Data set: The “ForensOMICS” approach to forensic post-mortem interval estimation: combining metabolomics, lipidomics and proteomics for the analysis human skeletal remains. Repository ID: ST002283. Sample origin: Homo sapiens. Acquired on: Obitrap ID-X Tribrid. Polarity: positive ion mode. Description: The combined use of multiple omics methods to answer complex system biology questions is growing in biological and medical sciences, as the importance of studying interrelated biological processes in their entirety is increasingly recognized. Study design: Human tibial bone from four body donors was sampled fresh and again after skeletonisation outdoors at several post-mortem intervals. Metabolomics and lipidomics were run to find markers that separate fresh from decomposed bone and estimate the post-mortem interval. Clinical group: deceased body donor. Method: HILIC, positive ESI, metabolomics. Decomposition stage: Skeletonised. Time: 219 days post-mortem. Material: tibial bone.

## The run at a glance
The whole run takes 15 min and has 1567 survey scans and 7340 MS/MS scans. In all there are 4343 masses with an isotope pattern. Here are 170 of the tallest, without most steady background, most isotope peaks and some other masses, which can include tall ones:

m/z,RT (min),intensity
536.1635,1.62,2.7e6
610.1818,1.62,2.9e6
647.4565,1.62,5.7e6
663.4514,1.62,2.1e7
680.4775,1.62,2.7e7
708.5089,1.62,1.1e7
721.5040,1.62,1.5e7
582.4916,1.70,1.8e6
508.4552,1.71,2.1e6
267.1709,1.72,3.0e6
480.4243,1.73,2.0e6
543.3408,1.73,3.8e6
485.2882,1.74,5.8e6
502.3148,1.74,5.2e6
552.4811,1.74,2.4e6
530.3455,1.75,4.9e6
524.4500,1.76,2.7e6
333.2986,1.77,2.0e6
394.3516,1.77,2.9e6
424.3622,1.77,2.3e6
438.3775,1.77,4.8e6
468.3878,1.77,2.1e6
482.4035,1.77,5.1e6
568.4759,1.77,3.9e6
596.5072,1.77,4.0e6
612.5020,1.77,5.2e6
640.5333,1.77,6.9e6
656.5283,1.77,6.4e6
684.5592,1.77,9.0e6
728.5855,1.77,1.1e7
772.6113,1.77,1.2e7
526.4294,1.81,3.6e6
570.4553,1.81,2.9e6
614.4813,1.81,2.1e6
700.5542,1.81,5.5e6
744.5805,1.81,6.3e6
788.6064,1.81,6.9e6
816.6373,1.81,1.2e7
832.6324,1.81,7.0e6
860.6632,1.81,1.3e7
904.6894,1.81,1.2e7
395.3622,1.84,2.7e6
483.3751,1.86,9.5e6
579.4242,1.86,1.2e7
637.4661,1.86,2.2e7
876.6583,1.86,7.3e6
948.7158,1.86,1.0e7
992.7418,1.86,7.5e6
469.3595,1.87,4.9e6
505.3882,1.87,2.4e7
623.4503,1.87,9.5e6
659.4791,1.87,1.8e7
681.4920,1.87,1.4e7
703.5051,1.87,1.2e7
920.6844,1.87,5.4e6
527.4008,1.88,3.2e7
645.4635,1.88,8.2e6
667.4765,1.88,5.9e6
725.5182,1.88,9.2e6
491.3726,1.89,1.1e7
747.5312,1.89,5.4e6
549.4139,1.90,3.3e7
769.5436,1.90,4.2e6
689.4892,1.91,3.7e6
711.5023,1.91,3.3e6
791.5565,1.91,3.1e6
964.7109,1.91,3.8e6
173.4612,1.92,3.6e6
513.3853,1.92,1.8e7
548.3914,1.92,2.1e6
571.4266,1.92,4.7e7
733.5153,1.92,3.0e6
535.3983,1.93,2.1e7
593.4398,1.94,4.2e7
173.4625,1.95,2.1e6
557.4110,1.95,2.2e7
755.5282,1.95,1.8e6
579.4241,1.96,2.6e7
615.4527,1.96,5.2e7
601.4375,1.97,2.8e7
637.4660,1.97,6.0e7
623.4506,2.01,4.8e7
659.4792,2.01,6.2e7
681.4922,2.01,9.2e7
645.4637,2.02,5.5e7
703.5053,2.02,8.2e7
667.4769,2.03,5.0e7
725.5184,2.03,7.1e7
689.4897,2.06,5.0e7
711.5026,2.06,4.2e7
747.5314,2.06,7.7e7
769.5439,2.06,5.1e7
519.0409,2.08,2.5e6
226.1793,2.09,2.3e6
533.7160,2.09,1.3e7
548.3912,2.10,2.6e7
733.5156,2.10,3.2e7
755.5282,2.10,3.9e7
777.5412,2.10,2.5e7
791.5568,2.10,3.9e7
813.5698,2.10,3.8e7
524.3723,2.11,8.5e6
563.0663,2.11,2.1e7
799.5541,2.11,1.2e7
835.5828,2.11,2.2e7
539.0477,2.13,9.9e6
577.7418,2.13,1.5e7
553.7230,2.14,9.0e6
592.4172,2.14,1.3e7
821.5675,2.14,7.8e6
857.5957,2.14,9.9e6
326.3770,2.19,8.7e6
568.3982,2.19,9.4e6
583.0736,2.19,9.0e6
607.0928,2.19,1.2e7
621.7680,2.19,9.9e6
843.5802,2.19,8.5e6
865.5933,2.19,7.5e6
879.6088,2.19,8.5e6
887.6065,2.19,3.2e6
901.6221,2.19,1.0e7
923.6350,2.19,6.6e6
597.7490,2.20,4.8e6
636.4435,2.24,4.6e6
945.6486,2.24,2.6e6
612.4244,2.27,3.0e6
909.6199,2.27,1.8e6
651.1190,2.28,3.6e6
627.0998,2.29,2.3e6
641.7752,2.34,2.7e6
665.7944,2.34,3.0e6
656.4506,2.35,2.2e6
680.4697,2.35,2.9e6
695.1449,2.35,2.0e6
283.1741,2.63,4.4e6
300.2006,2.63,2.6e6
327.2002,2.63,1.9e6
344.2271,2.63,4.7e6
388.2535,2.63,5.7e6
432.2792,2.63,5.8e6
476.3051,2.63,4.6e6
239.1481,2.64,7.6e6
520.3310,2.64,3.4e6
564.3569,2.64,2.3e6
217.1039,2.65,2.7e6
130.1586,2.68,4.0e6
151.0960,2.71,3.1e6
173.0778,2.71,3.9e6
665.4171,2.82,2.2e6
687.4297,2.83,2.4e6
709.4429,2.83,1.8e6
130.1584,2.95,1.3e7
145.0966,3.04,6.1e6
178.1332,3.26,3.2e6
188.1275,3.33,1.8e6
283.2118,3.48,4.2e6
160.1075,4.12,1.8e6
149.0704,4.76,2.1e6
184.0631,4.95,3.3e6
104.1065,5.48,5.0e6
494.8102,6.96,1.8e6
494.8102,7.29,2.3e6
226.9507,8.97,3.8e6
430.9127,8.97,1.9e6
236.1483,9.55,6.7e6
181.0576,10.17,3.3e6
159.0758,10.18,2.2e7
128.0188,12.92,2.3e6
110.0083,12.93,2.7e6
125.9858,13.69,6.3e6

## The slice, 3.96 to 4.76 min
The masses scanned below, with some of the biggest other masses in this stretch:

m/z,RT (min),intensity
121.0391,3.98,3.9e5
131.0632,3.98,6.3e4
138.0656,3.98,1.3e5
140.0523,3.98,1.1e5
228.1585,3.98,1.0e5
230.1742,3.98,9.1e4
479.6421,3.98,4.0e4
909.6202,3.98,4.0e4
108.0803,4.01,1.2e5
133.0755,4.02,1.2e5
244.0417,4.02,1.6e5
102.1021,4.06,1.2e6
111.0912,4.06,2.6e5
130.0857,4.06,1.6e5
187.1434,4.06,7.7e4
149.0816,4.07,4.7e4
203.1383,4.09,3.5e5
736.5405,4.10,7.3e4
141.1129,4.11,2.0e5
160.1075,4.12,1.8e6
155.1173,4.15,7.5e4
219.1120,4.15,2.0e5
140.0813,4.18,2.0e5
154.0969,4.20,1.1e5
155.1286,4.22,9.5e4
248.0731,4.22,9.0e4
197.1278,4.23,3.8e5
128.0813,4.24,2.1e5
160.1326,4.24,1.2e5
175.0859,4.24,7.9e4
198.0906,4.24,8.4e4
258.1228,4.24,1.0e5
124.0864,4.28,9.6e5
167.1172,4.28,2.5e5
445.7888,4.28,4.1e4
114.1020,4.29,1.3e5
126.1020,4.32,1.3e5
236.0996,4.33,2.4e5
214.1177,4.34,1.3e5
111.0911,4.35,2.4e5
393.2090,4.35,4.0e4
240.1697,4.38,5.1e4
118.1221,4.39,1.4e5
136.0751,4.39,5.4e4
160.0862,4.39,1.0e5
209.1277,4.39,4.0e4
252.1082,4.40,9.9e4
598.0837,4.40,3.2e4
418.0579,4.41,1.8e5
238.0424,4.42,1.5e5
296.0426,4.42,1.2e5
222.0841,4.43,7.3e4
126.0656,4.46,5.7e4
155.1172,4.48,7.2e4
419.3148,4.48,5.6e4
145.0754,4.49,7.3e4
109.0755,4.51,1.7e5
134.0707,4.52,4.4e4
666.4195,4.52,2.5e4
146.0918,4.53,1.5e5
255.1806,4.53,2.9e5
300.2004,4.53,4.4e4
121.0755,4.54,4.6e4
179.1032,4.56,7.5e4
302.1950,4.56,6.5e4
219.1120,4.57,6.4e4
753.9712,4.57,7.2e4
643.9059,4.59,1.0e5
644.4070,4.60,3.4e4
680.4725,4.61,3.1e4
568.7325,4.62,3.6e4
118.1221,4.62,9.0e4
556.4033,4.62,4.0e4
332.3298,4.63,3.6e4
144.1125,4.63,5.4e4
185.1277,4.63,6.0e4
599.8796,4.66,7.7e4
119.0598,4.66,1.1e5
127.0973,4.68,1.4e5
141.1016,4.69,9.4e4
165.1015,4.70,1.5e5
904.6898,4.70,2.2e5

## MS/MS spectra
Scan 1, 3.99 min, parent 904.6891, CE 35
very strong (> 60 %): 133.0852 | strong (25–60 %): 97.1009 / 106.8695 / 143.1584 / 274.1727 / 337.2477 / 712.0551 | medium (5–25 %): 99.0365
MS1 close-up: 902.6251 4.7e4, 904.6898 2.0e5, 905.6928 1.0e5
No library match. No confident formula.

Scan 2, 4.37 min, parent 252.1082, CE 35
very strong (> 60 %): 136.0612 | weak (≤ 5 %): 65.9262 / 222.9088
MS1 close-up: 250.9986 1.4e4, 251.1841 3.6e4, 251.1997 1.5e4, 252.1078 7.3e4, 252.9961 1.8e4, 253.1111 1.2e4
Ion C10H14N5O3+, likely [M+H]+ of C10H13N5O3; structure open. Estimated probability 0.79.
Fragment ions: 136.0612: C5H6N5+ (C5H8O3 lost)
Structure candidates for C10H13N5O3 [M+H]+, most likely first: cordycepin, Nc1ncnc2c1ncn2C1OC(CO)CC1O (0.34); 5'-deoxyadenosine, CC1OC(n2cnc3c(N)ncnc32)C(O)C1O (0.06); Deoxyadenosine, Nc1ncnc2c1ncn2C1CC(O)C(CO)O1 (0.04); other (0.56)

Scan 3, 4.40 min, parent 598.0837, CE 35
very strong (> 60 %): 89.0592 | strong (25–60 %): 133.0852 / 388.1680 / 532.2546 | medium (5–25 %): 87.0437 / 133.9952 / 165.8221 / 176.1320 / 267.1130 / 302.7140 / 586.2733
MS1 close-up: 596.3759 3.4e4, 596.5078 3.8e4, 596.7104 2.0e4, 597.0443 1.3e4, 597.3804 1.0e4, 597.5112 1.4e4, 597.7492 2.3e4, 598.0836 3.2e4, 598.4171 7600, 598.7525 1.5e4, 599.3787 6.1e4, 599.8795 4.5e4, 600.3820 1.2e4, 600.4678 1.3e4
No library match. No confident formula. The spectrum may be mixed.

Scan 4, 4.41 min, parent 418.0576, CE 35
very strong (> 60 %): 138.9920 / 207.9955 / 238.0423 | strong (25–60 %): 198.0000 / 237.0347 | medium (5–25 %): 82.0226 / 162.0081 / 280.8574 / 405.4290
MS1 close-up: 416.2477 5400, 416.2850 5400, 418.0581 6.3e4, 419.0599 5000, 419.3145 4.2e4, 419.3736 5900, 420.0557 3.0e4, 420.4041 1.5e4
Reads as metal adduct ion. Estimated probability 0.74.

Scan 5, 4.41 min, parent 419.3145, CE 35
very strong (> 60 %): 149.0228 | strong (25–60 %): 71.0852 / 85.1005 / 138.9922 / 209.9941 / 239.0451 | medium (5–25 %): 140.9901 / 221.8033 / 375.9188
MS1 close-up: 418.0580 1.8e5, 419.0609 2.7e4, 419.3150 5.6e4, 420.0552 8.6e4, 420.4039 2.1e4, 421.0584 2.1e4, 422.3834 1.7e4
Ion C26H43O4+, likely [M+H]+ of C26H42O4; structure open.

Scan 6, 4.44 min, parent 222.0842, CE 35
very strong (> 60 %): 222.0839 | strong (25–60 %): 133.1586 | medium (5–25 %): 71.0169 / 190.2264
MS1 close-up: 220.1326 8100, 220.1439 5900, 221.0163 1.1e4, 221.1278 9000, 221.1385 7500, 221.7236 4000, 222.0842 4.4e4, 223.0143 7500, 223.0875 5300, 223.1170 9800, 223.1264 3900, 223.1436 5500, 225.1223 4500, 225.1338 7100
The ion is C8H13N3NaO3+. Another ion of the same compound would help confirm this.

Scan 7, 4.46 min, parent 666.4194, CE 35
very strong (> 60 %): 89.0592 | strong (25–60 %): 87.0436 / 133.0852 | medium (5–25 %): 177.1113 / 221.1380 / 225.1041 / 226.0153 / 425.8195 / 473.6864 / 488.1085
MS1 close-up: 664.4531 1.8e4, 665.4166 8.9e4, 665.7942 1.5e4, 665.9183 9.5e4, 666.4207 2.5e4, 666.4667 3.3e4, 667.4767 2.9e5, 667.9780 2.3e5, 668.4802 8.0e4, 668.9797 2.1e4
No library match. No confident formula. The spectrum may be mixed.

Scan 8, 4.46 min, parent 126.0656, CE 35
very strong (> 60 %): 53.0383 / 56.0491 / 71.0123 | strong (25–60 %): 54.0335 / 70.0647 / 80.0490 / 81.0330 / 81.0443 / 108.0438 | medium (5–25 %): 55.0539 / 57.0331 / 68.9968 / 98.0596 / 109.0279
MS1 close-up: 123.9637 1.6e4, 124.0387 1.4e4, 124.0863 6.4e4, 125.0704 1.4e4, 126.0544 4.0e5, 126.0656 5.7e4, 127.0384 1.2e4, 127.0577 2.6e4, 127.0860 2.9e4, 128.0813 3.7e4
Ion C5H8N3O+, likely [M+H]+ of C5H7N3O; structure open. Estimated probability 0.99.
Fragment ions: 81.0443: C4H5N2+ (CH3NO lost); 70.0647: C4H8N+ (CN2O lost); 57.0331: C3H5O+ (C2H3N3 lost); 56.0491: C3H6N+ (C2H2N2O lost); 55.0539: C4H7+ (CHN3O lost); 54.0335: C3H4N+ (C2H4N2O lost); 53.0383: C4H5+ (CH3N3O lost)

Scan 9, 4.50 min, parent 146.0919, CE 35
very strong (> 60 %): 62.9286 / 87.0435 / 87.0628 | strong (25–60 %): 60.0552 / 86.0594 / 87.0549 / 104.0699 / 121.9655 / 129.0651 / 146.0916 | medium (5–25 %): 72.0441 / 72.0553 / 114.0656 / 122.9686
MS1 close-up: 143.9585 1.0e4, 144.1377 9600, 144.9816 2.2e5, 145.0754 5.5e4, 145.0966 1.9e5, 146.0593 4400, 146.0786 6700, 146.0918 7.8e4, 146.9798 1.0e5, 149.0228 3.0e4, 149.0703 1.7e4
Ion C5H12N3O2+, likely [M+H]+ of C5H11N3O2; structure open. Estimated probability 0.98.
Fragment ions: 146.0916: C5H12N3O2+ (precursor); 129.0651: C5H9N2O2+ (NH3 lost); 114.0656: C4H8N3O+ (CH4O lost); 104.0699: C4H10NO2+ (CH2N2 lost); 87.0549: C3H7N2O+ (C2H5NO lost); 87.0435: C4H7O2+ (CH5N3 lost); 86.0594: C4H8NO+ (CH4N2O lost); 72.0441: C3H6NO+ (C2H6N2O lost)

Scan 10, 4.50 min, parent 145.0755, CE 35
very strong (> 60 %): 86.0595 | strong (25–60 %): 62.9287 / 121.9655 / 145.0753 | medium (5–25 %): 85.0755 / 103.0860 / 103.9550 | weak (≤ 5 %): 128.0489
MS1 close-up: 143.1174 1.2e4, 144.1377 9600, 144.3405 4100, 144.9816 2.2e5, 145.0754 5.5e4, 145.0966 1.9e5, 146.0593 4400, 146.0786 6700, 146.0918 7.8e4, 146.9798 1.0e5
Ion formula probably C9H9N2+. This spectrum alone may not be enough to confirm it. Some main peaks are unassigned, so the spectrum may be mixed. The spectrum may be mixed.

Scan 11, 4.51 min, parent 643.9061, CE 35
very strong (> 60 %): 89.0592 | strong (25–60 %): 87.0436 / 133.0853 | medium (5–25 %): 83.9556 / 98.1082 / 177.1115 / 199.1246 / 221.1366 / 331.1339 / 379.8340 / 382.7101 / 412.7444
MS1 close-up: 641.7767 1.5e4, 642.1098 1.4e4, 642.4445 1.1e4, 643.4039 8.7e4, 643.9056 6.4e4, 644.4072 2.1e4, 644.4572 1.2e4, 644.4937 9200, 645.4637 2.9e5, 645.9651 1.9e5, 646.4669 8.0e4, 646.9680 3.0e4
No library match. No confident formula. The spectrum may be mixed.

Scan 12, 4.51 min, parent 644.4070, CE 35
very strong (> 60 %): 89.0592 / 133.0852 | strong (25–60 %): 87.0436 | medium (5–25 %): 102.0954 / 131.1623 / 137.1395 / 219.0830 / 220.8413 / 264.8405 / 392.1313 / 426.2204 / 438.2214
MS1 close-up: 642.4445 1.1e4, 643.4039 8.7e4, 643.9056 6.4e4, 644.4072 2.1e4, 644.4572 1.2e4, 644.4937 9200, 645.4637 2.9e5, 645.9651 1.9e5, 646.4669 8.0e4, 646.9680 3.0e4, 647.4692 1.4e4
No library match. No confident formula. The spectrum may be mixed.

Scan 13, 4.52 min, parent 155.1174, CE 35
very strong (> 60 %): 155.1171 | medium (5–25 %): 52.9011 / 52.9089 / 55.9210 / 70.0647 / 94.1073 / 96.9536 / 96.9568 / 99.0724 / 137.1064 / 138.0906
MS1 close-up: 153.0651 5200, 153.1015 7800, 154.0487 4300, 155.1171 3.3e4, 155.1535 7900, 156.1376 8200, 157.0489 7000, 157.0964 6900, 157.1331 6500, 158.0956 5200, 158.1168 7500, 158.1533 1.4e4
The ion is C8H15N2O+.

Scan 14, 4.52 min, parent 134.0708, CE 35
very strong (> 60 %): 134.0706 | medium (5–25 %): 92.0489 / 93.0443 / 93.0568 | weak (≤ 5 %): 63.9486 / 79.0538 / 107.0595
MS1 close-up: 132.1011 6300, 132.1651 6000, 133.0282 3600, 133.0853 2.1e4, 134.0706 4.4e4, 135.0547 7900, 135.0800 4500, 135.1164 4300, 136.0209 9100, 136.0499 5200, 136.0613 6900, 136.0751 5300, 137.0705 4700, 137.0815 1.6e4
The ion is C7H8N3+. Estimated probability 1.00.
Fragment ions: 134.0706: C7H8N3+ (precursor); 107.0595: C6H7N2+ (HCN lost); 93.0568: C6H7N+•; 93.0443: C5H5N2+ (C2H3N lost); 92.0489: C6H6N+ (CH2N2 lost); 79.0538: C6H7+ (CHN3 lost)

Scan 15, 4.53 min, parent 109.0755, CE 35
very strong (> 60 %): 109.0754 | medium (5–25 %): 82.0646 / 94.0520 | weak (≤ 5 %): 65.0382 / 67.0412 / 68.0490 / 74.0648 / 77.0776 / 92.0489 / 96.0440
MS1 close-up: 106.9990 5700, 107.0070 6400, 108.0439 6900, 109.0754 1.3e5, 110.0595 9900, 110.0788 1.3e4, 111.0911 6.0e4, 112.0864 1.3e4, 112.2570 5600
Ion C6H9N2+, likely [M+H]+ of C6H8N2; structure open. Estimated probability 0.89.
Fragment ions: 109.0754: C6H9N2+ (precursor); 94.0520: C5H6N2+•; 92.0489: C6H6N+ (NH3 lost); 82.0646: C5H8N+ (HCN lost); 68.0490: C4H6N+ (C2H3N lost); 65.0382: C5H5+ (CH4N2 lost)
Structure candidates for C6H8N2 [M+H]+, most likely first: 1-methylpyridin-4(1H)-imine, Cn1ccc(=N)cc1 (0.25); other (0.75)

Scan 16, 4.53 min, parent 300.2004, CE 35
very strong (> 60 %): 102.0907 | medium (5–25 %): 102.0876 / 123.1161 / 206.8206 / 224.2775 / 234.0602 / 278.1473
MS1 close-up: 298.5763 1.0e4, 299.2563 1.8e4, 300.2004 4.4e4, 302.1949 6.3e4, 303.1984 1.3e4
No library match. No confident formula.

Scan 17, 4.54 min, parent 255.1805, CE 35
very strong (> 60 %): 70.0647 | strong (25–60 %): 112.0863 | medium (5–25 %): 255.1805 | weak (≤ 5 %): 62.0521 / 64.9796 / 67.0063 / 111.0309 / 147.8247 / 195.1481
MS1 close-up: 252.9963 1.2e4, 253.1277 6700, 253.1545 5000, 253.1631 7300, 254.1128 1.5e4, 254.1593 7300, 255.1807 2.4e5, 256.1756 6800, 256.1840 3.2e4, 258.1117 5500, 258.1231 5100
The ion is C12H23N4O2+. Estimated probability 0.96.
Fragment ions: 255.1805: C12H23N4O2+ (precursor); 112.0863: C5H10N3+ (C7H13NO2 lost); 70.0647: C4H8N+ (C8H15N3O2 lost)

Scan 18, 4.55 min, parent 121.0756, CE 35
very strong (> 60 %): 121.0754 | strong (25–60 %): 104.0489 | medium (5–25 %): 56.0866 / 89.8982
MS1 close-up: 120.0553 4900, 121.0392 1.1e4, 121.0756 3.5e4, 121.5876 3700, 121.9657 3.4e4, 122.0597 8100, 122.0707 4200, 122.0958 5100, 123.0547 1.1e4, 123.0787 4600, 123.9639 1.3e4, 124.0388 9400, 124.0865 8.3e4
Ion C7H9N2+, likely [M+H]+ of C7H8N2; structure open. Estimated probability 0.84.
Fragment ions: 121.0754: C7H9N2+ (precursor); 104.0489: C7H6N+ (NH3 lost)
Structure candidates for C7H8N2 [M+H]+, most likely first: benzamidine, N=C(N)c1ccccc1 (0.43); other (0.57)

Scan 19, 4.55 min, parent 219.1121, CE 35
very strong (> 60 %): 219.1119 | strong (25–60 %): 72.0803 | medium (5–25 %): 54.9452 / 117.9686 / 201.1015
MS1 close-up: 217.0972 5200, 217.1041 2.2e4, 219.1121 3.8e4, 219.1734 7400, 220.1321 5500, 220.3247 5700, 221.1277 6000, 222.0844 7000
Ion C12H15N2O2+, likely [M+H]+ of C12H14N2O2; structure open. Estimated probability 0.76.
Fragment ions: 219.1119: C12H15N2O2+ (precursor); 201.1015: C12H13N2O+ (H2O lost); 72.0803: C4H10N+ (C8H5NO2 lost)

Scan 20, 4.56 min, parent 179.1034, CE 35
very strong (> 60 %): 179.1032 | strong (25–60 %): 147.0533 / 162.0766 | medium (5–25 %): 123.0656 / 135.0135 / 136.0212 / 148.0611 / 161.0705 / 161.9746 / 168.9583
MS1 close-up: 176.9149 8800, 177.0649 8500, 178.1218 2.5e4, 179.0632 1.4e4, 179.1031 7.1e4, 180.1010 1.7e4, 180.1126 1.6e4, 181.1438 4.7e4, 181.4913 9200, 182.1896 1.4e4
Ion formula probably C7H11N6+. Estimated probability 0.81.
Fragment ions: 179.1032: C7H11N6+ (precursor); 162.0766: C7H8N5+ (NH3 lost); 148.0611: C6H6N5+ (CH5N lost); 147.0533: C6H5N5+•; 123.0656: C5H7N4+ (C2H4N2 lost)
Structure candidates for C7H10N6 [M+H]+, most likely first: 2-N,6-N-dimethyl-9H-purine-2,6-diamine, CNc1nc(NC)c2nc[nH]c2n1 (0.13); other (0.87)

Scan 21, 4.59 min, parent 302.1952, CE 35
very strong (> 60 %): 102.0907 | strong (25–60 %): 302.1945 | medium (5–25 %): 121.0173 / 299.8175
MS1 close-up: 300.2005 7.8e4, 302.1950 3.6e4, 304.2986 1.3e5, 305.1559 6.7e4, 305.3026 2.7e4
Ion formula probably C15H28NO5+. Estimated probability 0.52.
Fragment ions: 302.1945: C15H28NO5+ (precursor); 102.0907: C5H12NO+

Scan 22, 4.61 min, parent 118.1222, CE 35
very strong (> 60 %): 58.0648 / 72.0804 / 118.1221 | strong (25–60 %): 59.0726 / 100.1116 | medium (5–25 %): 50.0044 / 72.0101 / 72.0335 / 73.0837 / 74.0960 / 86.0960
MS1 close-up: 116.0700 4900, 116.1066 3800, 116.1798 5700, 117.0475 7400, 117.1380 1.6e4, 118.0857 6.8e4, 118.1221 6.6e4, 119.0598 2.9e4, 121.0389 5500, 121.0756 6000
Tentatively N,N-Diethylethanolamine, CCN(CC)CCO (C6H15NO, [M+H]+). Estimated probability 0.59. The spectrum may be mixed.
Fragment ions: 118.1221: C6H16NO+ (precursor); 100.1116: C6H14N+ (H2O lost); 86.0960: C5H12N+ (CH4O lost); 74.0960: C4H12N+ (C2H4O lost); 72.0804: C4H10N+ (C2H6O lost); 58.0648: C3H8N+ (C3H8O lost)
Structure candidates for C6H15NO [M+H]+, most likely first: N,N-Diethylethanolamine, CCN(CC)CCO (0.59); other (0.41)

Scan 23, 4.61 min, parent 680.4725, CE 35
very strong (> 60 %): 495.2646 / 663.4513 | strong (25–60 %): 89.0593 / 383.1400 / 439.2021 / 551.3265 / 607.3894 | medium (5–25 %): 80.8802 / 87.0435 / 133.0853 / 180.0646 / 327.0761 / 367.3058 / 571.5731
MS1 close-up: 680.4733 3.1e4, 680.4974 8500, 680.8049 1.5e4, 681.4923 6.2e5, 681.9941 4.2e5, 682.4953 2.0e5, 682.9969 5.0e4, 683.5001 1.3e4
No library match. No confident formula.

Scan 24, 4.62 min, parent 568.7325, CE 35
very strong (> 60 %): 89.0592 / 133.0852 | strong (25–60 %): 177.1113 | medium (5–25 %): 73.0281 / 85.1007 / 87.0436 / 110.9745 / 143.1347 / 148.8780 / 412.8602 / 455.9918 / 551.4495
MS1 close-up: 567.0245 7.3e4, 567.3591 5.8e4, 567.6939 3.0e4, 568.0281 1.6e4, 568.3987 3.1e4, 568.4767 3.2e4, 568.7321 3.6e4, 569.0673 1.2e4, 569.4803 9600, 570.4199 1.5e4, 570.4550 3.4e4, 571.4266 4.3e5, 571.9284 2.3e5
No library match. No confident formula. The spectrum may be mixed.

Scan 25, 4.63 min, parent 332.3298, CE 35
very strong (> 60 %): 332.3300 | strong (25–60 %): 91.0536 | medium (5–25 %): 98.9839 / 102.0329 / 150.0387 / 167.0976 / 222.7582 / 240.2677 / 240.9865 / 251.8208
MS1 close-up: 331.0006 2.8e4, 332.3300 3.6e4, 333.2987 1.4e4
Tentatively Benzyl-dimethyl-tetradecylammonium, CCCCCCCCCCCCCC[N+](C)(C)Cc1ccccc1 or a related isomer (C23H42N, [M]+).

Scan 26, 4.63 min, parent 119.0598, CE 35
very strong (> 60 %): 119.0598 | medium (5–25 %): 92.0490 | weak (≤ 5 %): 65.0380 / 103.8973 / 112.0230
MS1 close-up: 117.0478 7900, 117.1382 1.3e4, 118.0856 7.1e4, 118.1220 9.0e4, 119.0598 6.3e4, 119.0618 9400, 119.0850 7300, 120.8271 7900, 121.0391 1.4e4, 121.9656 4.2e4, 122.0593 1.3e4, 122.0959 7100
Ion C7H7N2+, likely [M+H]+ of C7H6N2; structure open. Estimated probability 0.97.
Fragment ions: 119.0598: C7H7N2+ (precursor); 92.0490: C6H6N+ (HCN lost); 65.0380: C5H5+ (C2H2N2 lost)
Structure candidates for C7H6N2 [M+H]+, most likely first: 7-Azaindole, c1cnc2[nH]ccc2c1 (0.43); Indazole, c1ccc2[nH]ncc2c1 (0.03); other (0.54)

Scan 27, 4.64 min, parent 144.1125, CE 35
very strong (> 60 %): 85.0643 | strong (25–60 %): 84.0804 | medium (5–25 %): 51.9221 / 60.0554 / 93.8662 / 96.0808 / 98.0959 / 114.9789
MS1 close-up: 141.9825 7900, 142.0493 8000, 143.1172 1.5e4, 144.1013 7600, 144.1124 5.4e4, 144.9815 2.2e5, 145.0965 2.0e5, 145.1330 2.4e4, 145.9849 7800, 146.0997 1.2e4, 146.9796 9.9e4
Ion C6H14N3O+, likely [M+H]+ of C6H13N3O; structure open. Estimated probability 0.95.
Fragment ions: 85.0643: C5H9O+ (CH5N3 lost); 84.0804: C5H10N+ (CH4N2O lost)
Structure candidates for C6H13N3O [M+H]+, most likely first: 2-(4-oxopentyl)guanidine, CC(=O)CCCN=C(N)N (0.28); other (0.72)

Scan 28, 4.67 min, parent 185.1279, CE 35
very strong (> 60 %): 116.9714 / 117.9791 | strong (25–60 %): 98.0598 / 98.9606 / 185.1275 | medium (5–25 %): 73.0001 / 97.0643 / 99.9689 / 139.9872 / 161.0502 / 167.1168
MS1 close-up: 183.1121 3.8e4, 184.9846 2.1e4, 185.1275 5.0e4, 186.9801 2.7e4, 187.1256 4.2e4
Ion formula probably C9H17N2O2+. Another ion of the same compound would help confirm this. Some main peaks are unassigned, so the spectrum may be mixed.

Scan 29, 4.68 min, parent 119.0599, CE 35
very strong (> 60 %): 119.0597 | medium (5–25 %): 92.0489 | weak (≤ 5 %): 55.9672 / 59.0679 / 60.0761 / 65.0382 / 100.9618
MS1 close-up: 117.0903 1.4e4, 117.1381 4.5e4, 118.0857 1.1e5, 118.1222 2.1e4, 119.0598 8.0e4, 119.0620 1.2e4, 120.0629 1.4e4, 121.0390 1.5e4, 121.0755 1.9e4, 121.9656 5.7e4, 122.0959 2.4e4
Tentatively 7-Azaindole, c1cnc2[nH]ccc2c1 (C7H6N2, [M+H]+). Estimated probability 0.53.
Fragment ions: 119.0597: C7H7N2+ (precursor); 92.0489: C6H6N+ (HCN lost); 65.0382: C5H5+ (C2H2N2 lost)
Structure candidates for C7H6N2 [M+H]+, most likely first: 7-Azaindole, c1cnc2[nH]ccc2c1 (0.53); Indazole, c1ccc2[nH]ncc2c1 (0.03); other (0.44)

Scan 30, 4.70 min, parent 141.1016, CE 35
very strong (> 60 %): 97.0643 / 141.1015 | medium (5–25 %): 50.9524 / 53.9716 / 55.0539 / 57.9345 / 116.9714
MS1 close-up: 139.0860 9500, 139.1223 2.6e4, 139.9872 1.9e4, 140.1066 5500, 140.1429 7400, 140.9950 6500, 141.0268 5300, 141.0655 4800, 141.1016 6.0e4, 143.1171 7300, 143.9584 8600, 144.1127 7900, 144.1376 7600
The ion is C7H13N2O+. Estimated probability 0.95.
Fragment ions: 141.1015: C7H13N2O+ (precursor); 97.0643: C6H9O+ (CH4N2 lost); 55.0539: C4H7+ (C3H6N2O lost)

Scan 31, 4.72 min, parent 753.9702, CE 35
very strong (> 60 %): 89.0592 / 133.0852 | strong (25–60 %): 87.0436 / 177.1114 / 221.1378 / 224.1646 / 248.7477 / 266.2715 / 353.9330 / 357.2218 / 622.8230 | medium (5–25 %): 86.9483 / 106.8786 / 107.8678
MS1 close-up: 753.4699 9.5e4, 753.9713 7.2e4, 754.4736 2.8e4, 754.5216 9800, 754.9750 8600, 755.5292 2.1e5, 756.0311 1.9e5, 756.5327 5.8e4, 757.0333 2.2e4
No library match. No confident formula. The spectrum may be mixed.

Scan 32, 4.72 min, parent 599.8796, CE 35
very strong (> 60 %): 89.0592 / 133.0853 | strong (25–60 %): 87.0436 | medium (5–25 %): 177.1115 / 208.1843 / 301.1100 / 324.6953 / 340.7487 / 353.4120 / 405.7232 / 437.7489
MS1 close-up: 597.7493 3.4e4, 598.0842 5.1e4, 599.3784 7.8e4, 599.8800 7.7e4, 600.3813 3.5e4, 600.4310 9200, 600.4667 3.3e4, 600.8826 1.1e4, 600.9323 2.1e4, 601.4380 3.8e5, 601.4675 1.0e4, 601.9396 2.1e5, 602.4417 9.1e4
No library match. No confident formula. The spectrum may be mixed.

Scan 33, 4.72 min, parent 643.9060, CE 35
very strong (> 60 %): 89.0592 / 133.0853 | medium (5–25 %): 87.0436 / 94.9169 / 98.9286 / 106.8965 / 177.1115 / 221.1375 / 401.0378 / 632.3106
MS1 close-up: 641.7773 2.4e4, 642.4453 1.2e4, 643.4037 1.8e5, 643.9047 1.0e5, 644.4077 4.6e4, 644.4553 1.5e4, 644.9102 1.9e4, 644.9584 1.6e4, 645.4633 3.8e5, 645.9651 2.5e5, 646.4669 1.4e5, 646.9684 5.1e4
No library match. No confident formula. The spectrum may be mixed.

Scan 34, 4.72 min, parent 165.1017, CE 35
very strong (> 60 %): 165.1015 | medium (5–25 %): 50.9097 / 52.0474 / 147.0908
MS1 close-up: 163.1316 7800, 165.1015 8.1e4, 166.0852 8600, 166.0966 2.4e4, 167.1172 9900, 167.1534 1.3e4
Ion C9H13N2O+, likely [M+H]+ of C9H12N2O; structure open.

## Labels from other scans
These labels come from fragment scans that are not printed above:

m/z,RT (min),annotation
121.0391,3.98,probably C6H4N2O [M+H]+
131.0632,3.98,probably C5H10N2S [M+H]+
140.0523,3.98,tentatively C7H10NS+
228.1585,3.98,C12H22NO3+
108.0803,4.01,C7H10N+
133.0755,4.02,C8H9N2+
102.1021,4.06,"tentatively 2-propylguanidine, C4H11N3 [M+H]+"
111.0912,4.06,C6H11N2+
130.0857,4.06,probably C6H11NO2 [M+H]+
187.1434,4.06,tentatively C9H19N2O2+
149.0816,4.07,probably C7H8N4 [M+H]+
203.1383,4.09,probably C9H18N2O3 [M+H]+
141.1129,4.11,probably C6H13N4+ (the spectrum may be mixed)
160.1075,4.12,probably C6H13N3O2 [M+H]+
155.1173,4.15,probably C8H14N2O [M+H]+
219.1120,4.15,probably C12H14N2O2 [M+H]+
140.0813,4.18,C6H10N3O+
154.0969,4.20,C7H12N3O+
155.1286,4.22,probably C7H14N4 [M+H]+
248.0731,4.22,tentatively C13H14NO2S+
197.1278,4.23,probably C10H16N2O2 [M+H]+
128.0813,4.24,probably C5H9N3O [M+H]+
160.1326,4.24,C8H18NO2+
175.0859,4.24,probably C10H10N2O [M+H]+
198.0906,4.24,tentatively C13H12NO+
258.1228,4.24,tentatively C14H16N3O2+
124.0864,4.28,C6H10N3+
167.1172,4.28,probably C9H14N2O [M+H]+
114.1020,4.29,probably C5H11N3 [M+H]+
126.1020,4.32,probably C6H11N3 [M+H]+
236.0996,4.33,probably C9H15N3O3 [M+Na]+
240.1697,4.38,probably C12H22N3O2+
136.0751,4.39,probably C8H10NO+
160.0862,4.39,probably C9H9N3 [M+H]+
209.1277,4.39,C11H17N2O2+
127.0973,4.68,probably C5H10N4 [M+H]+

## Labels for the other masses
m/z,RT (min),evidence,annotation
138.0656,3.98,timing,probably [M+NH4]+ of the molecule that gives 121.0391 (C6H4N2O)
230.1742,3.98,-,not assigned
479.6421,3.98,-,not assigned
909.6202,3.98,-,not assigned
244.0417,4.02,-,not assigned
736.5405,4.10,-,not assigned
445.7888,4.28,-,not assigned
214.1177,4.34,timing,probably [M+H]+ of the molecule that gives 236.0996 (C9H15N3O3)
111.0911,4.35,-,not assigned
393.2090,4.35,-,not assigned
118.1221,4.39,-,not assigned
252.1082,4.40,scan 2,probably C10H13N5O3 [M+H]+
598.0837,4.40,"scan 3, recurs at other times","not assigned (perhaps background, or a peak's tail)"
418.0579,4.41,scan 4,probably a metal adduct ion
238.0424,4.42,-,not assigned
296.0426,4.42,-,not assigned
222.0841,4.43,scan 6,probably C8H13N3NaO3+
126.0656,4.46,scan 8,probably C5H7N3O [M+H]+
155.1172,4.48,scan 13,probably C8H15N2O+
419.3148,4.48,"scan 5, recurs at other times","probably C26H42O4 [M+H]+ (perhaps background, or a peak's tail)"
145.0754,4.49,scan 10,tentatively C9H9N2+ (the spectrum may be mixed)
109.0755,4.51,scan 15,probably C6H8N2 [M+H]+
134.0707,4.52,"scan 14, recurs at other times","C7H8N3+ (perhaps background, or a peak's tail)"
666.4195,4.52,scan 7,not assigned
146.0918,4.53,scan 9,probably C5H11N3O2 [M+H]+
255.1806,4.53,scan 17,C12H23N4O2+
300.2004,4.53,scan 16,not assigned
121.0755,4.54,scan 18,probably C7H8N2 [M+H]+
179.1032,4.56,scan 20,tentatively C7H11N6+
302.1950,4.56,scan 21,tentatively C15H28NO5+
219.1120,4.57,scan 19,probably C12H14N2O2 [M+H]+
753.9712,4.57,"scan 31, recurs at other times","not assigned (perhaps background, or a peak's tail)"
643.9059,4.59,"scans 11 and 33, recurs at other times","not assigned (perhaps background, or a peak's tail)"
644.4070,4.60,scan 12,not assigned
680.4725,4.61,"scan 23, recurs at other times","not assigned (perhaps background, or a peak's tail)"
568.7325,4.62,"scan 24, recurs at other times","not assigned (perhaps background, or a peak's tail)"
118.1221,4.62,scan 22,"tentatively N,N-Diethylethanolamine, C6H15NO [M+H]+ (the spectrum may be mixed), usually a lab contaminant"
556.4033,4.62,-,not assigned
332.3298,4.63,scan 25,"tentatively Benzyl-dimethyl-tetradecylammonium or an isomer, C23H42N [M]+, usually a lab contaminant"
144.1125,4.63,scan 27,probably C6H13N3O [M+H]+
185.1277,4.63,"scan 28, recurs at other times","tentatively C9H17N2O2+ (the spectrum may be mixed) (perhaps background, or a peak's tail)"
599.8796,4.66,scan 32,not assigned
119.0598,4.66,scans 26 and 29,"tentatively 7-Azaindole, C7H6N2 [M+H]+"
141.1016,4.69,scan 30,C7H13N2O+
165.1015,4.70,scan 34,probably C9H12N2O [M+H]+
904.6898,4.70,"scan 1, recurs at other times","not assigned (perhaps background, or a peak's tail)"

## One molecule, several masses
- At 3.98 min, 2 masses probably come from one molecule, C6H4N2O: 121.0391 [M+H]+ and 138.0656 [M+NH4]+.
- At 4.33 min, 2 masses probably come from one molecule, C9H15N3O3: 236.0996 [M+Na]+ and 214.1177 [M+H]+.